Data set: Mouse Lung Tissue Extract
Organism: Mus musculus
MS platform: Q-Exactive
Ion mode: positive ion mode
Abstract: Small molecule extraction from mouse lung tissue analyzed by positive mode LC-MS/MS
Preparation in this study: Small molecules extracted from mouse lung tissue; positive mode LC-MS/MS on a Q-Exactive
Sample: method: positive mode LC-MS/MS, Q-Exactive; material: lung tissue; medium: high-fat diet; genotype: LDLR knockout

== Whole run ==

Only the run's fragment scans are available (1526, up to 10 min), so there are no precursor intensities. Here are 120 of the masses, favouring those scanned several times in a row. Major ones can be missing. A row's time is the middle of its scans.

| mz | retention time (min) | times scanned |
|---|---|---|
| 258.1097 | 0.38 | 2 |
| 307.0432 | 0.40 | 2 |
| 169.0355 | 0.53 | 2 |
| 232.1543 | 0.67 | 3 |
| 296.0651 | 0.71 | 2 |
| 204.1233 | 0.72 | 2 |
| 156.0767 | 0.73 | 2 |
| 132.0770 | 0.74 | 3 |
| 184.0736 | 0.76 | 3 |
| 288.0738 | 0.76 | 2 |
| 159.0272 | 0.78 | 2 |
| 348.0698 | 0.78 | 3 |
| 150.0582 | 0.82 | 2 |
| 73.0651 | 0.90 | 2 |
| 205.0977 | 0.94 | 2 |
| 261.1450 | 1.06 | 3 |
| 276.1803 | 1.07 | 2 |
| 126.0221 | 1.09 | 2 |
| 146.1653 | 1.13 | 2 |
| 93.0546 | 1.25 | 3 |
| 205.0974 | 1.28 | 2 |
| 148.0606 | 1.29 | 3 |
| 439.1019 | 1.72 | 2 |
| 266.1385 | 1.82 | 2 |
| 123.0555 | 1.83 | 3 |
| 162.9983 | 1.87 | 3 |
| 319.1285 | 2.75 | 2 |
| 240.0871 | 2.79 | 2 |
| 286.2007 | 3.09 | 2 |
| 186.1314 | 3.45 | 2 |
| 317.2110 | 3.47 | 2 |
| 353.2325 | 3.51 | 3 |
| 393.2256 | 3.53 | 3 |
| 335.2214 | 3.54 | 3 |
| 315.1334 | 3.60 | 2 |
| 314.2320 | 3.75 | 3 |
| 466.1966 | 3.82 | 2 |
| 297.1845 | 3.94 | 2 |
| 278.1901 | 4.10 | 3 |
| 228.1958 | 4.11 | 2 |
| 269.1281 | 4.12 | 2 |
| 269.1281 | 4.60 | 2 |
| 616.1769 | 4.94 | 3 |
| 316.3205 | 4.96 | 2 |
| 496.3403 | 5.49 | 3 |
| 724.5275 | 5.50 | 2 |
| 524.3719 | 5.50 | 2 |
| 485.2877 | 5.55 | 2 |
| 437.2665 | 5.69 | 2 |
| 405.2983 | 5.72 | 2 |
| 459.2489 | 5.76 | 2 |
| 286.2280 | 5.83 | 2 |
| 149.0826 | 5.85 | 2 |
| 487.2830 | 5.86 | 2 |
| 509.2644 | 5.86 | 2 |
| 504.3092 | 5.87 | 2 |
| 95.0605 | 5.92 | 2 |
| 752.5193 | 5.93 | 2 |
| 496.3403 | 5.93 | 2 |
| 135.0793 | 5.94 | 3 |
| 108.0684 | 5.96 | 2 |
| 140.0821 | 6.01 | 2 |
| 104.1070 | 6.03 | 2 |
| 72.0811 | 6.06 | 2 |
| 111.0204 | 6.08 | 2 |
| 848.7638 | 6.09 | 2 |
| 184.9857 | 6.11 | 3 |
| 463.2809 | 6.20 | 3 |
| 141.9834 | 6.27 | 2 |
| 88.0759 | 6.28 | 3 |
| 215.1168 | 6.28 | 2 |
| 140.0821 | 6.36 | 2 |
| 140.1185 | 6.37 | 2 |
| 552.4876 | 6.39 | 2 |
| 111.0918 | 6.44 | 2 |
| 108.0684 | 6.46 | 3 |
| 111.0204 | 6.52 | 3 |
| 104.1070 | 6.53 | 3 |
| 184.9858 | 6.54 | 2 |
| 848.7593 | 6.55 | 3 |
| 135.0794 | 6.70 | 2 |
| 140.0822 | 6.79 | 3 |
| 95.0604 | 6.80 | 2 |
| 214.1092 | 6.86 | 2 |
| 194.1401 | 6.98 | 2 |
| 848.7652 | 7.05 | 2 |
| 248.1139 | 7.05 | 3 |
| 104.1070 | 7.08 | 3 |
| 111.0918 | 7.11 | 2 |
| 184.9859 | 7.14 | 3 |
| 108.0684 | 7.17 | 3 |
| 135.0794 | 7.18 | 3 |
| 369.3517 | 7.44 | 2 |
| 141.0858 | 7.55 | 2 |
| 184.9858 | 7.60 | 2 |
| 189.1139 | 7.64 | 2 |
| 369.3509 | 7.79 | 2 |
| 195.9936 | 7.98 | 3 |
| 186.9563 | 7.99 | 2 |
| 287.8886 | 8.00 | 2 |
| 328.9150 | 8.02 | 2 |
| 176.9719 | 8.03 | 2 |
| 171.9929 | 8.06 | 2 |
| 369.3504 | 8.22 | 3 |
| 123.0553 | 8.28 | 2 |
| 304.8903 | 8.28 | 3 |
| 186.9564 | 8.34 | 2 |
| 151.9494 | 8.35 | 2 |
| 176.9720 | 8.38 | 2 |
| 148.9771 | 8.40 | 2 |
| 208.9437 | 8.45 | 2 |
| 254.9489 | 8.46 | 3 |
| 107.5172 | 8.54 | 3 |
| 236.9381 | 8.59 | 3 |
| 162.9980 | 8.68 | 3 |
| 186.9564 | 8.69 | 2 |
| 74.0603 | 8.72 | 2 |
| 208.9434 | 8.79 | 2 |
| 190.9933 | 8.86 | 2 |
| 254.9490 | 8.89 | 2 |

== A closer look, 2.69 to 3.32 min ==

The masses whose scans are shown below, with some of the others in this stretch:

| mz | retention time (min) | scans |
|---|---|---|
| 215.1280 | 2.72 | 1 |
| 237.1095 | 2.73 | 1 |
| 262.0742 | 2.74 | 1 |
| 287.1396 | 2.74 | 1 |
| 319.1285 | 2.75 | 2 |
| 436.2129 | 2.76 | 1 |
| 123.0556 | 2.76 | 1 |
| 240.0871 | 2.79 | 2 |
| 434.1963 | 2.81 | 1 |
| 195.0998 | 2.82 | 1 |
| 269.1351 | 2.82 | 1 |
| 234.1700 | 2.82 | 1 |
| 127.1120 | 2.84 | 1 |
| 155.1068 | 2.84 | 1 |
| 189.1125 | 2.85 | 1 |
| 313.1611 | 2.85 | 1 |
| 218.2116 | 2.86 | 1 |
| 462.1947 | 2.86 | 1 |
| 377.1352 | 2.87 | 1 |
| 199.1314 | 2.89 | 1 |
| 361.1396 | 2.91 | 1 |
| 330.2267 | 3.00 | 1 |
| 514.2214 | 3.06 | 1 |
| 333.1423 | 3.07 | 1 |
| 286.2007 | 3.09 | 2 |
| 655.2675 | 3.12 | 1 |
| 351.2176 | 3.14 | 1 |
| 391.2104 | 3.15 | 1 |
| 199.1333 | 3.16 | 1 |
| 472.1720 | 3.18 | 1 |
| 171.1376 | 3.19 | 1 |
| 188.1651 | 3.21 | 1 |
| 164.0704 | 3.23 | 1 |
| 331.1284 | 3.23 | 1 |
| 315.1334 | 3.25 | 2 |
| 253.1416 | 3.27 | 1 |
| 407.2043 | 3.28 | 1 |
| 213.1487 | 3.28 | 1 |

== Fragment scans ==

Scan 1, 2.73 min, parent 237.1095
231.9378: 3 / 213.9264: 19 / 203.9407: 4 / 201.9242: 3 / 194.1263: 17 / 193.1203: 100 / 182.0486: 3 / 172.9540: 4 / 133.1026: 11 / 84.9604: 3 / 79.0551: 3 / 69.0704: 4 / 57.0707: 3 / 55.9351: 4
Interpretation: Ion formula C11H18NaO4+; adduct and structure open.
Fragment ions: m/z 193.1203 C10H18NaO2+ (CO2 lost)

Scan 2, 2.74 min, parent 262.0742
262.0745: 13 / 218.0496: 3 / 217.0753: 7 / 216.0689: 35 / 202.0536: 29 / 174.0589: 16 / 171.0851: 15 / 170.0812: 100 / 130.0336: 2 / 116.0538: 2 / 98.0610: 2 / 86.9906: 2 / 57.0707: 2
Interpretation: Tentative composition C10H16NO5S+.
Fragment ions: m/z 262.0745 C10H16NO5S+ (precursor); m/z 216.0689 C9H14NO3S+ (CH2O2 lost); m/z 202.0536 C8H12NO3S+ (C2H4O2 lost); m/z 174.0589 C7H12NO2S+ (C3H4O3 lost); m/z 170.0812 C8H12NO3+ (C2H4O2S lost)

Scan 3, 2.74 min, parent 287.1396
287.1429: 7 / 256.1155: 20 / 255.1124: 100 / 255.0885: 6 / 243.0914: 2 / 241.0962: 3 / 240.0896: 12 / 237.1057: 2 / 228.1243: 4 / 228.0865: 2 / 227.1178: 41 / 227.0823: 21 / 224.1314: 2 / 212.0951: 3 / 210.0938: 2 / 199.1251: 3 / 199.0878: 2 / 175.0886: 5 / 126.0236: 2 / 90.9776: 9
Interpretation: Likely formula C16H18N2O3 ([M+H]+, ion C16H19N2O3+).
Fragment ions: m/z 255.1124 C15H15N2O2+ (CH4O lost); m/z 240.0896 C14H12N2O2+•; m/z 227.1178 C14H15N2O+ (C2H4O2 lost); m/z 227.0823 C13H11N2O2+ (C3H8O lost)

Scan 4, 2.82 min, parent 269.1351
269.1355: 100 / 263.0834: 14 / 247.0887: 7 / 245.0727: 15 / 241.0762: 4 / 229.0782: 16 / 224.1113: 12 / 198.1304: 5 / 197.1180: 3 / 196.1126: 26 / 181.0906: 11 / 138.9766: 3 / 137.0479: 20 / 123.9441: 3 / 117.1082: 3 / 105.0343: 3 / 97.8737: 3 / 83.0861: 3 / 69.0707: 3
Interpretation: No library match. Formula: undetermined. Low-mass fragments fit 83.0861 C6H11+, 69.0707 C5H9+.

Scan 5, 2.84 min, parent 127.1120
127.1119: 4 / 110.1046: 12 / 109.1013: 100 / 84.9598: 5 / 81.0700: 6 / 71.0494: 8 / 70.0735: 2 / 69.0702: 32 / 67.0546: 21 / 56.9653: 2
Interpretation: Ion formula C8H15O+; adduct and structure open.
Fragment ions: m/z 127.1119 C8H15O+ (precursor); m/z 109.1013 C8H13+ (H2O lost); m/z 81.0700 C6H9+ (C2H6O lost); m/z 71.0494 C4H7O+ (C4H8 lost); m/z 69.0702 C5H9+ (C3H6O lost); m/z 67.0546 C5H7+ (C3H8O lost)

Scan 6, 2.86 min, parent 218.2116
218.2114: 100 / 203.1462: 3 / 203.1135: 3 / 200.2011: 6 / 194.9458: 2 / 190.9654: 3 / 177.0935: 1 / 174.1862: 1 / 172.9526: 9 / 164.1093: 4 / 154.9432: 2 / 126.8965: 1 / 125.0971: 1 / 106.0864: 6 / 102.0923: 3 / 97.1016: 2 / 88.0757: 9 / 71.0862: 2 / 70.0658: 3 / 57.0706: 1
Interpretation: Ion formula C12H28NO2+; adduct and structure open.
Fragment ions: m/z 218.2114 C12H28NO2+ (precursor); m/z 200.2011 C12H26NO+ (H2O lost); m/z 174.1862 C10H24NO+ (C2H4O lost); m/z 97.1016 C7H13+; m/z 71.0862 C5H11+; m/z 57.0706 C4H9+

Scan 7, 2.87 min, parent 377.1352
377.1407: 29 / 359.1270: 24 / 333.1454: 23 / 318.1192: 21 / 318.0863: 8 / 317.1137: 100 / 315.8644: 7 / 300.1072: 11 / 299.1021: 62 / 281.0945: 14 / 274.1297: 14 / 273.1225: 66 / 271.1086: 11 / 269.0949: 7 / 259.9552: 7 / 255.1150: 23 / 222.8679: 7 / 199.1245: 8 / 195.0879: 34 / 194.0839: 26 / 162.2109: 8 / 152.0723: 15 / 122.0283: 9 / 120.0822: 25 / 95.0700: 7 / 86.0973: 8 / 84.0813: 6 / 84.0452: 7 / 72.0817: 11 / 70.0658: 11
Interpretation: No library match. Formula: undetermined. Neutral losses: CO2 to 333.1454, C2H4O2 to 317.1137. Low-mass fragments fit 86.0973 C5H12N+, 84.0813 C5H10N+, 84.0452 C4H6NO+, 72.0817 C4H10N+, 70.0658 C4H8N+.

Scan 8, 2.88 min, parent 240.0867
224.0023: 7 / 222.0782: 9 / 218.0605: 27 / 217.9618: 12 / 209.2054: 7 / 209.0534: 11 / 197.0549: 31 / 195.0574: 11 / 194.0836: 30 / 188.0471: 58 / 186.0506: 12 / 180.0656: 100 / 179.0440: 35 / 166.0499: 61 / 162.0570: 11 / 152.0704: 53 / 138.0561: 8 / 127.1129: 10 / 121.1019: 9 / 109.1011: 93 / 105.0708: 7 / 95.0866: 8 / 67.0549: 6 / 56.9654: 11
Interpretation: Ion formula C11H14NO5+; adduct and structure open.
Fragment ions: m/z 188.0471 C11H8O3+•; m/z 180.0656 C9H10NO3+ (C2H4O2 lost); m/z 166.0499 C8H8NO3+ (C3H6O2 lost); m/z 152.0704 C8H10NO2+ (C3H4O3 lost); m/z 138.0561 C7H8NO2+; m/z 121.1019 C9H13+; m/z 109.1011 C8H13+; m/z 105.0708 C8H9+; m/z 95.0866 C7H11+; m/z 67.0549 C5H7+

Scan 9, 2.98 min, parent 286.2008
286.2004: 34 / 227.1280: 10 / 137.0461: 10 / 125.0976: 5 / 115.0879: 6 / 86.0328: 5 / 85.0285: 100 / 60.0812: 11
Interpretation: Level 3: CAR 8:1 | C15H27NO4 | [M+H]+.
Fragment ions: m/z 286.2004 C15H28NO4+ (precursor); m/z 227.1280 C12H19O4+ (C3H9N lost); m/z 85.0285 C4H5O2+; m/z 60.0812 C3H10N+

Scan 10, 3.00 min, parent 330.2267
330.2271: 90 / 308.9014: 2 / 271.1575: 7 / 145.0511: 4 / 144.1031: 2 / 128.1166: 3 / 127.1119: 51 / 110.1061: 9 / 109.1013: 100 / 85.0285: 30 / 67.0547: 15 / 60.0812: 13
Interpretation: Likely formula C17H31NO5 ([M+H]+, ion C17H32NO5+).
Fragment ions: m/z 330.2271 C17H32NO5+ (precursor); m/z 127.1119 C8H15O+; m/z 109.1013 C8H13+; m/z 85.0285 C4H5O2+; m/z 67.0547 C5H7+; m/z 60.0812 C3H10N+

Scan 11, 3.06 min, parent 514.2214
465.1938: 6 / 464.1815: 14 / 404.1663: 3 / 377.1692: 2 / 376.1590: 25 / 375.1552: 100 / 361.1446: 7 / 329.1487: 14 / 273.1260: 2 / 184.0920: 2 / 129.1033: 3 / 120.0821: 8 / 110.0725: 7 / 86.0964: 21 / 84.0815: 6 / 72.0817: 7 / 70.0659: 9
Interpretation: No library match. Formula: undetermined. Low-mass fragments fit 86.0964 C5H12N+, 84.0815 C5H10N+, 72.0817 C4H10N+, 70.0659 C4H8N+.

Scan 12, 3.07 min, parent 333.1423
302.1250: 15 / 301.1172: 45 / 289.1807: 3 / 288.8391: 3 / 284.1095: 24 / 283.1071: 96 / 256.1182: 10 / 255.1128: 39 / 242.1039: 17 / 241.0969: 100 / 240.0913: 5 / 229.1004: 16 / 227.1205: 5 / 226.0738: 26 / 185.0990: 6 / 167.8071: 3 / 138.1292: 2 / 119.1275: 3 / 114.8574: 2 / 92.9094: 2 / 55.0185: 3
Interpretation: Likely formula C17H20N2O5 ([M+H]+, ion C17H21N2O5+).
Fragment ions: m/z 302.1250 C16H18N2O4+•; m/z 301.1172 C16H17N2O4+ (CH4O lost); m/z 283.1071 C16H15N2O3+; m/z 255.1128 C15H15N2O2+ (C2H6O3 lost); m/z 242.1039 C11H16NO5+ (C6H5N lost); m/z 241.0969 C14H13N2O2+ (C3H8O3 lost); m/z 226.0738 C13H10N2O2+•

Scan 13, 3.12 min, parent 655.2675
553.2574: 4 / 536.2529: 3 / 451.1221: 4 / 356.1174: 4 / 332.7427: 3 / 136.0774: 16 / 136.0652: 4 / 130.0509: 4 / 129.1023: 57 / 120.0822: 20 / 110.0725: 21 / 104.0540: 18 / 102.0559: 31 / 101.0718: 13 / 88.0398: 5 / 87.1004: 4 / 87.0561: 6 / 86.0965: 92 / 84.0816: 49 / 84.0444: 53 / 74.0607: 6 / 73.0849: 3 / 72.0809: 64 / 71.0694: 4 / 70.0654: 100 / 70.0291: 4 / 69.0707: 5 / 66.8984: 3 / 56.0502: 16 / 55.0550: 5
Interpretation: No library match. Formula: undetermined. Low-mass fragments fit 102.0559 C4H8NO2+, 101.0718 C4H9N2O+, 88.0398 C3H6NO2+, 87.0561 C3H7N2O+, 86.0965 C5H12N+, 84.0816 C5H10N+, 84.0444 C4H6NO+, 74.0607 C3H8NO+, 72.0809 C4H10N+, 70.0654 C4H8N+, 69.0707 C5H9+, 56.0502 C3H6N+.

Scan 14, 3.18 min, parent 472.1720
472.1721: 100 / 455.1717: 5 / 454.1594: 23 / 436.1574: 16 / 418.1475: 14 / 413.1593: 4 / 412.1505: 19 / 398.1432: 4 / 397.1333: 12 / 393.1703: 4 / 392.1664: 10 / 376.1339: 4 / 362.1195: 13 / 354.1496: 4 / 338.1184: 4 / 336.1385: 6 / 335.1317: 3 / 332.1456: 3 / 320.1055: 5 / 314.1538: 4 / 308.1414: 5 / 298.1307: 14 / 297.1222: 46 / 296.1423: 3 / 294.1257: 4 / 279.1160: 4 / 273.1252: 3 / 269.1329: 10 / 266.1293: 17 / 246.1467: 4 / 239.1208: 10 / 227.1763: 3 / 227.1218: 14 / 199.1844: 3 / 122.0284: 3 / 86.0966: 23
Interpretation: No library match. Formula: undetermined. Neutral losses: C2H4O2 to 412.1505. Low-mass fragments fit 86.0966 C5H12N+.

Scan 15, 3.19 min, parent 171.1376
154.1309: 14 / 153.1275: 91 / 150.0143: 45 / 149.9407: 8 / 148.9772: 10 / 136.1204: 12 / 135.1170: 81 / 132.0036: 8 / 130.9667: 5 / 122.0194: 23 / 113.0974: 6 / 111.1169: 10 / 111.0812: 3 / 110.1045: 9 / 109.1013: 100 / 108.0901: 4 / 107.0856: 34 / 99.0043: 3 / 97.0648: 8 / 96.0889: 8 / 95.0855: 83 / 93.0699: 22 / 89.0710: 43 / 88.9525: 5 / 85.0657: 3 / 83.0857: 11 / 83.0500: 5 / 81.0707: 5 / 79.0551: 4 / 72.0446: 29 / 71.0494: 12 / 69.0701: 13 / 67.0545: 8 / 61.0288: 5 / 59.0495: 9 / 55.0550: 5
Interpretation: Likely formula C10H18O2 ([M+H]+, ion C10H19O2+).
Fragment ions: m/z 153.1275 C10H17O+ (H2O lost); m/z 135.1170 C10H15+ (2 H2O lost); m/z 111.1169 C8H15+ (C2H4O2 lost); m/z 109.1013 C8H13+ (C2H6O2 lost); m/z 107.0856 C8H11+; m/z 97.0648 C6H9O+ (C4H10O lost); m/z 95.0855 C7H11+ (C3H8O2 lost); m/z 93.0699 C7H9+; m/z 83.0857 C6H11+ (C4H8O2 lost); m/z 83.0500 C5H7O+ (C5H12O lost); m/z 81.0707 C6H9+ (C4H10O2 lost); m/z 71.0494 C4H7O+; m/z 69.0701 C5H9+; m/z 67.0545 C5H7+; m/z 61.0288 C2H5O2+; m/z 59.0495 C3H7O+; m/z 55.0550 C4H7+

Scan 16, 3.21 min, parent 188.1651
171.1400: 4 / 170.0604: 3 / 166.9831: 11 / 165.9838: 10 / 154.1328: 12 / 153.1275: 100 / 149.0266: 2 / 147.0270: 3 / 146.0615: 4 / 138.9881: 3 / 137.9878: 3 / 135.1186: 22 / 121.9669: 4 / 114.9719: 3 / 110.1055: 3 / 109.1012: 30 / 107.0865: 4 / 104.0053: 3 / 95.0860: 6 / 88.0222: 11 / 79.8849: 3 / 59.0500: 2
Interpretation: Appears at about the same time as scan 15, and the two masses fit one molecule, C10H18O2, as [M+H]+ there and [M+NH4]+ here. So this ion is probably C10H22NO2+.
Fragment ions: m/z 153.1275 C10H17O+ (H2O + NH3 lost); m/z 109.1012 C8H13+; m/z 107.0865 C8H11+; m/z 95.0860 C7H11+

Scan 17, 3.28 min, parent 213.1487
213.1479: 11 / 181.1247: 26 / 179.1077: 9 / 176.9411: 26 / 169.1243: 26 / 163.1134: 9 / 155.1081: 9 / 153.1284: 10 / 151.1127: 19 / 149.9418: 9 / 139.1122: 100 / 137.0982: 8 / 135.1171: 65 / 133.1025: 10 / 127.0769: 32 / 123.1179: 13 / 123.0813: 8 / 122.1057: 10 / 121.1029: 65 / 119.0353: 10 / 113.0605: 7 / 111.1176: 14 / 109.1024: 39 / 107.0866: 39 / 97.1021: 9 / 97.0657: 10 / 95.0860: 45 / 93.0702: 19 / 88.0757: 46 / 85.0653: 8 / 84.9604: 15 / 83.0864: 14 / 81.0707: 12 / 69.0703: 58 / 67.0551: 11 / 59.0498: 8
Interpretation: Ion formula C12H21O3+; adduct and structure open.
Fragment ions: m/z 213.1479 C12H21O3+ (precursor); m/z 179.1077 C11H15O2+; m/z 153.1284 C10H17O+ (C2H4O2 lost); m/z 151.1127 C10H15O+ (C2H6O2 lost); m/z 139.1122 C9H15O+ (C3H6O2 lost); m/z 135.1171 C10H15+ (C2H6O3 lost); m/z 123.1179 C9H15+ (C3H6O3 lost); m/z 123.0813 C8H11O+ (C4H10O2 lost); m/z 113.0605 C6H9O2+; m/z 111.1176 C8H15+; m/z 109.1024 C8H13+; m/z 107.0866 C8H11+; m/z 97.1021 C7H13+; m/z 97.0657 C6H9O+; m/z 95.0860 C7H11+; m/z 93.0702 C7H9+; m/z 85.0653 C5H9O+; m/z 83.0864 C6H11+; m/z 81.0707 C6H9+; m/z 69.0703 C5H9+; m/z 67.0551 C5H7+; m/z 59.0498 C3H7O+

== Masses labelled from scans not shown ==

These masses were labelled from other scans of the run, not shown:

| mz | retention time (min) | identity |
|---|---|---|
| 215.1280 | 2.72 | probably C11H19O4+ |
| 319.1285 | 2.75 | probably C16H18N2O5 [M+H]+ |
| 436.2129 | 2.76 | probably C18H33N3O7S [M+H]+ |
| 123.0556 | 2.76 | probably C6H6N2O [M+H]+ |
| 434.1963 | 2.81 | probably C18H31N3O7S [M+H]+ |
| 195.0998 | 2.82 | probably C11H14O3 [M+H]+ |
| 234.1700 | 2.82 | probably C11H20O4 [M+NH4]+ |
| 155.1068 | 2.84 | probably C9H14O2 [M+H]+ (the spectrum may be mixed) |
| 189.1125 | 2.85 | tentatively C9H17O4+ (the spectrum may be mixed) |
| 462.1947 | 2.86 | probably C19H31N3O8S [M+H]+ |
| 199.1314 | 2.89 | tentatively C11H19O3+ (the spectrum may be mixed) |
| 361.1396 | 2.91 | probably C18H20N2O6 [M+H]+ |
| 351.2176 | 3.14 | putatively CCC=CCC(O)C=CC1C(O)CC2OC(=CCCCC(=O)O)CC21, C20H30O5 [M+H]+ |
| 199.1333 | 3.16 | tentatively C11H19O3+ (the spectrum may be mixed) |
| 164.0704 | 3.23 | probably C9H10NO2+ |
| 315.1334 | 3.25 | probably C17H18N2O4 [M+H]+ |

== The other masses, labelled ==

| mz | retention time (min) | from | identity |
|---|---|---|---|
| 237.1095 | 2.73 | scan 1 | C11H18NaO4+ |
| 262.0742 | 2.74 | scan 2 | tentatively C10H16NO5S+ |
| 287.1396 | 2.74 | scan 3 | probably C16H18N2O3 [M+H]+ |
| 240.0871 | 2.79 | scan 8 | C11H14NO5+ |
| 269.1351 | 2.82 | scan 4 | unknown |
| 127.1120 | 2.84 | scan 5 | C8H15O+ |
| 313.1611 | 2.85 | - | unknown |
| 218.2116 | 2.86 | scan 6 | C12H28NO2+ |
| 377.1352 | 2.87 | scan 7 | unknown |
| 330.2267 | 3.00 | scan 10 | probably C17H31NO5 [M+H]+ |
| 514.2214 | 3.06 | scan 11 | unknown |
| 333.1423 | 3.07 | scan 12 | probably C17H20N2O5 [M+H]+ |
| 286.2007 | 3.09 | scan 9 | CAR 8:1, C15H27NO4 [M+H]+ |
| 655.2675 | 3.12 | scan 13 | unknown |
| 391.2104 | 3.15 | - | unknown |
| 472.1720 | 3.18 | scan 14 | unknown |
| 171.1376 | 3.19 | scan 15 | probably C10H18O2 [M+H]+ |
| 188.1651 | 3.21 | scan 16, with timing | probably [M+NH4]+ of the molecule that gives 171.1376 (C10H18O2) |
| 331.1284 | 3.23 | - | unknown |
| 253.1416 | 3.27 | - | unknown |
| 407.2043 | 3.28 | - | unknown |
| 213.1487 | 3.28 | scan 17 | C12H21O3+ |

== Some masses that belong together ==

- At 3.19 min, 2 masses probably come from one molecule, C10H18O2: 171.1376 [M+H]+ and 188.1651 [M+NH4]+.